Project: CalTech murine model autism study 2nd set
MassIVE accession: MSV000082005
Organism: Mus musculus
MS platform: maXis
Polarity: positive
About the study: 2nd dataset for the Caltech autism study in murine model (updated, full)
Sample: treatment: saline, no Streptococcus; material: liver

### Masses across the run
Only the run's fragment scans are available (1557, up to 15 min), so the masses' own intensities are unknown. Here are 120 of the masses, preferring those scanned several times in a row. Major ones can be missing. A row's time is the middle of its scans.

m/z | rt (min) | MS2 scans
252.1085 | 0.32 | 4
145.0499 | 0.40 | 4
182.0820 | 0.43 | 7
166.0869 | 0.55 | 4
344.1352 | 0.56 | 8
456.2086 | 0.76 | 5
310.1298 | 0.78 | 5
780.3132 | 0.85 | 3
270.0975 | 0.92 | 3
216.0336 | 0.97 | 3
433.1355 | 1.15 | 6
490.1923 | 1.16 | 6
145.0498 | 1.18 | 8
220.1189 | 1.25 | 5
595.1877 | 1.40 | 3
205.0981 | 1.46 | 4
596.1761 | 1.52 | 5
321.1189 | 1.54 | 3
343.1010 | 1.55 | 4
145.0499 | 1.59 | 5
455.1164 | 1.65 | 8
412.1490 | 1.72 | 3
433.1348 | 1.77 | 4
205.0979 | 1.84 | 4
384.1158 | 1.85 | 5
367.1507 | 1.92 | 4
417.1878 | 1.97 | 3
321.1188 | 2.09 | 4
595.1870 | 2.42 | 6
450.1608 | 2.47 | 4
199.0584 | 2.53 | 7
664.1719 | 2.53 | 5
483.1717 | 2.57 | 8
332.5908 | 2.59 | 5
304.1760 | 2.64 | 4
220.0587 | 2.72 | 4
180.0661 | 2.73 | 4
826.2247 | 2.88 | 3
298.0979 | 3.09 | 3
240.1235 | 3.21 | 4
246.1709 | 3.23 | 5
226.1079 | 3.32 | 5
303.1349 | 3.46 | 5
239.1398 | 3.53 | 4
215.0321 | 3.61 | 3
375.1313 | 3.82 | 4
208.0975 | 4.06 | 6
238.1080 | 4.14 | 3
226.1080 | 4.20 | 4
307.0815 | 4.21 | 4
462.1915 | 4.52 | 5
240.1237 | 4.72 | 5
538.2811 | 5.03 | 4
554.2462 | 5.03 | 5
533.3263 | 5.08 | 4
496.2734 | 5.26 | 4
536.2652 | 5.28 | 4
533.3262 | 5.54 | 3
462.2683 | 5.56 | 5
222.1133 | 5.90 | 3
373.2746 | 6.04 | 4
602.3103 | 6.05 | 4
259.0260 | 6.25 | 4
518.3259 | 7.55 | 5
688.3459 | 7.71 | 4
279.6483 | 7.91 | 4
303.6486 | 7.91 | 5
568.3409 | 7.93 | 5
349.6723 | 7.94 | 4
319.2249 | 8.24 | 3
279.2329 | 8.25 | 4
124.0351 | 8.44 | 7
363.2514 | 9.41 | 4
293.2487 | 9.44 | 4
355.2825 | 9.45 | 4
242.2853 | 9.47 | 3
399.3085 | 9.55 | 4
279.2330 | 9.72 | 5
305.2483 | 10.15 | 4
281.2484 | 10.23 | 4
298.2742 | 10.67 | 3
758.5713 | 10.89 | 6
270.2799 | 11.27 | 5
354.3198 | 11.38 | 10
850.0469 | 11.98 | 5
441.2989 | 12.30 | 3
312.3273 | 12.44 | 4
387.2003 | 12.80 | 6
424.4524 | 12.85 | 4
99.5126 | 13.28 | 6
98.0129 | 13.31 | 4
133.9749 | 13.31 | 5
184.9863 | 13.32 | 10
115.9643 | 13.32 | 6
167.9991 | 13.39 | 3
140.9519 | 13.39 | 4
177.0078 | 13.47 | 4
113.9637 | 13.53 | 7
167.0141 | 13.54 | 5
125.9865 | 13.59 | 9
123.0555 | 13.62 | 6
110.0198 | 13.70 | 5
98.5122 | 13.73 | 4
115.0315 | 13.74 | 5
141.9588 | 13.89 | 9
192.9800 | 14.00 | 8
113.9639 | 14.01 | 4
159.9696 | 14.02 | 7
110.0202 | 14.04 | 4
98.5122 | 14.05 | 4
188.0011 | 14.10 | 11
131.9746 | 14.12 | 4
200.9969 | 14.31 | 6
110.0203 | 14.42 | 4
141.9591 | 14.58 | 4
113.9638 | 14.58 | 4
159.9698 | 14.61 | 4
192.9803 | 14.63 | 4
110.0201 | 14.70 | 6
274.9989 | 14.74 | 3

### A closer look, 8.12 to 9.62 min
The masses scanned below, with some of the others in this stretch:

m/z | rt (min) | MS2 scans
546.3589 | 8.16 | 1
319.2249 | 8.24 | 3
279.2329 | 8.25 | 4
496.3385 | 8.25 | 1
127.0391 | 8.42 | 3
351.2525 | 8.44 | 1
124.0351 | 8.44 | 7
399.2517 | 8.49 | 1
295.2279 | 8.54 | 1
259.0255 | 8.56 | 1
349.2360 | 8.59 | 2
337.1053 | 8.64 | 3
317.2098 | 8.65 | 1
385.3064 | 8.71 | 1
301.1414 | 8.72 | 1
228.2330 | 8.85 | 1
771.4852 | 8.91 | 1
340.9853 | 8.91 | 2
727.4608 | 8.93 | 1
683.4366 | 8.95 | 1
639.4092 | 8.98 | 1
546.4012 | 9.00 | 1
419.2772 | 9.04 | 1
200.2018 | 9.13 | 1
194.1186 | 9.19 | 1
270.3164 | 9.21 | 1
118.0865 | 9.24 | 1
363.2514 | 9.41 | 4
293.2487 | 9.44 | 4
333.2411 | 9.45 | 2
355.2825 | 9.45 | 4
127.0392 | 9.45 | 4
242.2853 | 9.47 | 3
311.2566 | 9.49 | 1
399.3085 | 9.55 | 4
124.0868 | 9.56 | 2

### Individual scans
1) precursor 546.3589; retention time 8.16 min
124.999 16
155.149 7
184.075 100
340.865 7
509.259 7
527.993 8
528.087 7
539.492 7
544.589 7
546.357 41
Ion formula probably C28H53NO7P+.
Assigned peaks:
- 124.999 C2H6O4P+
- 184.075 C12H10NO+
- 546.357 C28H53NO7P+ (precursor)

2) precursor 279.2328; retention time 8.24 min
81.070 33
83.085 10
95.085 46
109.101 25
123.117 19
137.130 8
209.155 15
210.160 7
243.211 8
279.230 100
The ion is C18H31O2+.
Assigned peaks:
- 81.070 C6H9+
- 83.085 C6H11+
- 95.085 C7H11+
- 109.101 C8H13+
- 123.117 C9H15+
- 209.155 C13H21O2+
- 243.211 C18H27+
- 279.230 C18H31O2+ (precursor)

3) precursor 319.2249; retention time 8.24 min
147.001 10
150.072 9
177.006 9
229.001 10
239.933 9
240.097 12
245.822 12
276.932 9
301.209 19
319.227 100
The ion is C18H32NaO3+. This ion alone may not settle the call.

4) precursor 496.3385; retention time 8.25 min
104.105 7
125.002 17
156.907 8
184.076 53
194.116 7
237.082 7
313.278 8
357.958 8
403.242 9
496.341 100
The ion is C24H51NO7P+.

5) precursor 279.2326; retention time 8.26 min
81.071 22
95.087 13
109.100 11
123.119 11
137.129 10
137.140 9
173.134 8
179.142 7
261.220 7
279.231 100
The ion is C18H31O2+.

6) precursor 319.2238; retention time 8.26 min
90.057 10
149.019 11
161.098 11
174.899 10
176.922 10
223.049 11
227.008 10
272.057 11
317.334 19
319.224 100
Ion formula probably C18H32NaO3+. This ion alone may not settle the call.

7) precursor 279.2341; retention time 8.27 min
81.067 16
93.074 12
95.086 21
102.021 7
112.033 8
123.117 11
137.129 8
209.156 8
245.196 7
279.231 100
Ion formula probably C18H31O2+.

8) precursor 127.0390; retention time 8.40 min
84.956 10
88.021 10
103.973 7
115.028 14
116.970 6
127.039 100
Ion formula probably C6H7O3+.

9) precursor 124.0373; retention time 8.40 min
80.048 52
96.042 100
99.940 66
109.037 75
Ion formula probably C4H7NNaO2+.
Assigned peaks:
- 80.048 C3H7NNa+
- 96.042 C3H7NNaO+

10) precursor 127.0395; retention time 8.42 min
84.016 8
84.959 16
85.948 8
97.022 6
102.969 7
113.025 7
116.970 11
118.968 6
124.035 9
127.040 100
Ion formula probably C6H7O3+. This scan alone may not settle the call.

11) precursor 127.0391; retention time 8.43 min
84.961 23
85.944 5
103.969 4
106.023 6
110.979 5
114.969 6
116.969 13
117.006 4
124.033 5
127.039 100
Ion formula probably C6H7O3+.

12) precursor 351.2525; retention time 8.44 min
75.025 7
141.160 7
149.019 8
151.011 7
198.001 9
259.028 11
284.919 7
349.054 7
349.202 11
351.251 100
Ion formula probably C19H36NaO4+. This ion alone may not settle the call.

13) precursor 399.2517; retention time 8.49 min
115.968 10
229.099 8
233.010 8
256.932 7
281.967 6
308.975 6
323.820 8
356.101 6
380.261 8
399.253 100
Ion formula probably C18H40O7P+. This scan alone may not settle the call.

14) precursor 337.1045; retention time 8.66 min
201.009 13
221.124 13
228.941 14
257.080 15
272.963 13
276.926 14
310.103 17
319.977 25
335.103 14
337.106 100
Unassigned.

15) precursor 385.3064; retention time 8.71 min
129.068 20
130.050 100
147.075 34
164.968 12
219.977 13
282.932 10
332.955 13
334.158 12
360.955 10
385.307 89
Likely Gln-C16:0, CCCCCCCCCCCCCCCC(=O)NC(CCC(N)=O)C(=O)O or a close isomer (C21H40N2O4, [M+H]+).

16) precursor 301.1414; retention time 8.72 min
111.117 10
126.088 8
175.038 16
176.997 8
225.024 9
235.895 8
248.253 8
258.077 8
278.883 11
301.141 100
Ion formula probably C16H22NaO4+.

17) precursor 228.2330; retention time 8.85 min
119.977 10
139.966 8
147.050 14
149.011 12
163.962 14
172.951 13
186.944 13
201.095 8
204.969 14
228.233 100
Ion formula probably C14H30NO+. This spectrum alone may not be enough to confirm it.

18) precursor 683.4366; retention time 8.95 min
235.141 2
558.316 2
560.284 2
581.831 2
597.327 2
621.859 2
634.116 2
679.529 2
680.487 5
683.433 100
Ion formula probably C35H64NaO11+. This ion alone may not settle the call.

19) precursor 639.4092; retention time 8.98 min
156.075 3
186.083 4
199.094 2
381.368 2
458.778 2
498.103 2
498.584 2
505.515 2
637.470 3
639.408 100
Ion formula probably C33H60NaO10+. This ion alone may not settle the call.

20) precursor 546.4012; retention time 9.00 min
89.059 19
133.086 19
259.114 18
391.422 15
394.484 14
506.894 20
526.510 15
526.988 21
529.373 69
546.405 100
The ion is C29H56NO8+. This scan alone may not settle the call.

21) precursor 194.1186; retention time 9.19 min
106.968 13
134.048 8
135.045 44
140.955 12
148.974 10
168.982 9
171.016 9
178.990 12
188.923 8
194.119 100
Ion formula probably C11H16NO2+. This scan alone may not settle the call.

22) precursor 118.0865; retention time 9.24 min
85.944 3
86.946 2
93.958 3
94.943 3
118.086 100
The ion is C5H12NO2+.

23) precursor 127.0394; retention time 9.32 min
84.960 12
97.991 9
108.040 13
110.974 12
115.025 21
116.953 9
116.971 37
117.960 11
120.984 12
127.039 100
Ion formula probably C6H7O3+. Much of the strong signal is not assigned to this ion.

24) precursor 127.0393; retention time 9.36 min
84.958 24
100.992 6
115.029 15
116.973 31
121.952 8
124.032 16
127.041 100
Ion formula probably C6H7O3+. This scan alone may not settle the call.

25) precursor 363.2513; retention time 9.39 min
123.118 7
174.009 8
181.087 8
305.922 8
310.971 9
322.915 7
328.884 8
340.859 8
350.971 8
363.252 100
Ion formula probably C20H36NaO4+. This ion alone may not settle the call.

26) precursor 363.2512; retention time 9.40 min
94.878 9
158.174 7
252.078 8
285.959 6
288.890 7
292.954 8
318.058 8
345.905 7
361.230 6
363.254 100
Ion formula probably C20H36NaO4+. This ion alone may not settle the call.

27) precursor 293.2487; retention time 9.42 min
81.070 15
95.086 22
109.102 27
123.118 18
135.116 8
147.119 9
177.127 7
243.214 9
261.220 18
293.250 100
The ion is C19H33O2+.

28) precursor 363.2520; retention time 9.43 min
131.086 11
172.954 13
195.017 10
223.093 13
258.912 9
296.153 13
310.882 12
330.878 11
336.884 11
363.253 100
Ion formula probably C20H36NaO4+. This ion alone may not settle the call.

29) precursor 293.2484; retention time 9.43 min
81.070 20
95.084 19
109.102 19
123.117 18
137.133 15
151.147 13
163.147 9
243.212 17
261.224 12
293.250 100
The ion is C19H33O2+. This scan alone may not settle the call.

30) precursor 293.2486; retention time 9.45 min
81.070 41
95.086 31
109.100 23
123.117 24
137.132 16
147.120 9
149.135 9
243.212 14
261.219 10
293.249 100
The ion is C19H33O2+.
Assigned peaks:
- 81.070 C6H9+
- 95.086 C7H11+
- 123.117 C9H15+
- 137.132 C10H17+
- 243.212 C18H27+
- 293.249 C19H33O2+ (precursor)

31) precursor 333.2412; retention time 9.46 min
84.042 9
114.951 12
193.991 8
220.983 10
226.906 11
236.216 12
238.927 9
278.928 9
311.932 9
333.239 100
The ion is C19H34NaO3+. This ion alone may not settle the call.

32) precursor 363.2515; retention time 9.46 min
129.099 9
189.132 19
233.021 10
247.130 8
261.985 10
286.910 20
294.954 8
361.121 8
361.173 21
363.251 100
Ion formula probably C20H36NaO4+. This ion alone may not settle the call.

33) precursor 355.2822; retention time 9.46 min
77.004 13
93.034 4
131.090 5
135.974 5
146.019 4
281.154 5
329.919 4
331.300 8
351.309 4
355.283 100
Ion formula probably C21H39O4+. This scan alone may not settle the call.

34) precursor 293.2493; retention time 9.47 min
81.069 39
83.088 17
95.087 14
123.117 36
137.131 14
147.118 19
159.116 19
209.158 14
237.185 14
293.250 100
Ion formula probably C19H33O2+.

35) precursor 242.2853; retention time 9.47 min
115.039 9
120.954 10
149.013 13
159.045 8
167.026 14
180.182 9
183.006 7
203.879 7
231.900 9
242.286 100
Ion formula probably C16H36N+. This scan alone may not settle the call.

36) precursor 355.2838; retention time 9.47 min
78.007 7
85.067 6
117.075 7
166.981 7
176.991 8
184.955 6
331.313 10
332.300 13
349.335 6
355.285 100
Ion formula probably C21H39O4+. This scan alone may not settle the call.

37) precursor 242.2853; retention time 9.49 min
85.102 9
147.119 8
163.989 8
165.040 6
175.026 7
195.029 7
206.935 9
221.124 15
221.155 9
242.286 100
Ion formula probably C16H36N+. This scan alone may not settle the call.

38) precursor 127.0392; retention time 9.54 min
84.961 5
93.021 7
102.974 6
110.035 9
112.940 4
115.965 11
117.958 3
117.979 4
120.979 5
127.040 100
Ion formula probably C6H7O3+.

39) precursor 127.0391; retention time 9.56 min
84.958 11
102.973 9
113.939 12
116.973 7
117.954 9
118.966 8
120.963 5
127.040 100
Ion formula probably C6H7O3+. This scan alone may not settle the call.

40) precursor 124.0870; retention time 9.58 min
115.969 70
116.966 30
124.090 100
Ion formula probably C6H10N3+. This scan alone may not settle the call.

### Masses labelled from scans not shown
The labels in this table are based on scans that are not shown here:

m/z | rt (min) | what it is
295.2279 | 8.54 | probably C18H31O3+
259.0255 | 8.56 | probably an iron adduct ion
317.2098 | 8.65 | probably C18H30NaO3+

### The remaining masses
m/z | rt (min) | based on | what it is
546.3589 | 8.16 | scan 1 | tentatively C28H53NO7P+
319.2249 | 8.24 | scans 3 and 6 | probably C18H32NaO3+
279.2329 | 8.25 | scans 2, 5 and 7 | C18H31O2+
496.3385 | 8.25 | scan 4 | probably C24H51NO7P+
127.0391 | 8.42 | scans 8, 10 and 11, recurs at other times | tentatively C6H7O3+ (perhaps background, or a peak's tail)
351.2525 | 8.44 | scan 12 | tentatively C19H36NaO4+
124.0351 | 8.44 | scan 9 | tentatively C4H7NNaO2+
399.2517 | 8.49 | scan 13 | tentatively C18H40O7P+
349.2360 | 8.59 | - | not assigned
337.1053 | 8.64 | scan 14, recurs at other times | not assigned (perhaps background, or a peak's tail)
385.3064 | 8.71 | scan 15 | likely Gln-C16:0 or an isomer, C21H40N2O4 [M+H]+
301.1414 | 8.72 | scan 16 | tentatively C16H22NaO4+
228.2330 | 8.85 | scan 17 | tentatively C14H30NO+
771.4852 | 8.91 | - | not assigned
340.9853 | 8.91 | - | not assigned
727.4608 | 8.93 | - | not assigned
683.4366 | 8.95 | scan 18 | tentatively C35H64NaO11+
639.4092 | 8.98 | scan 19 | tentatively C33H60NaO10+
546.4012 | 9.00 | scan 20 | probably C29H56NO8+
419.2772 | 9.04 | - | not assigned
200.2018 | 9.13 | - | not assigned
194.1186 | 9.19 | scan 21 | tentatively C11H16NO2+
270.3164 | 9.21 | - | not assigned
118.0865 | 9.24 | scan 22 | probably C5H12NO2+
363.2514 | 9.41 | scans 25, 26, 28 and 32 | tentatively C20H36NaO4+
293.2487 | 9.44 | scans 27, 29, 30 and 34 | probably C19H33O2+
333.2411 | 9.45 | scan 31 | probably C19H34NaO3+
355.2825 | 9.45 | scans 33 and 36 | tentatively C21H39O4+
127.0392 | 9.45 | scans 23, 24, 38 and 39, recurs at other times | tentatively C6H7O3+ (the spectrum may be mixed) (perhaps background, or a peak's tail)
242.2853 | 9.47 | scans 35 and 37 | tentatively C16H36N+
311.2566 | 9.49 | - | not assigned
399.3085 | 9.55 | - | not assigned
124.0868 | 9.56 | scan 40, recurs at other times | tentatively C6H10N3+ (perhaps background, or a peak's tail)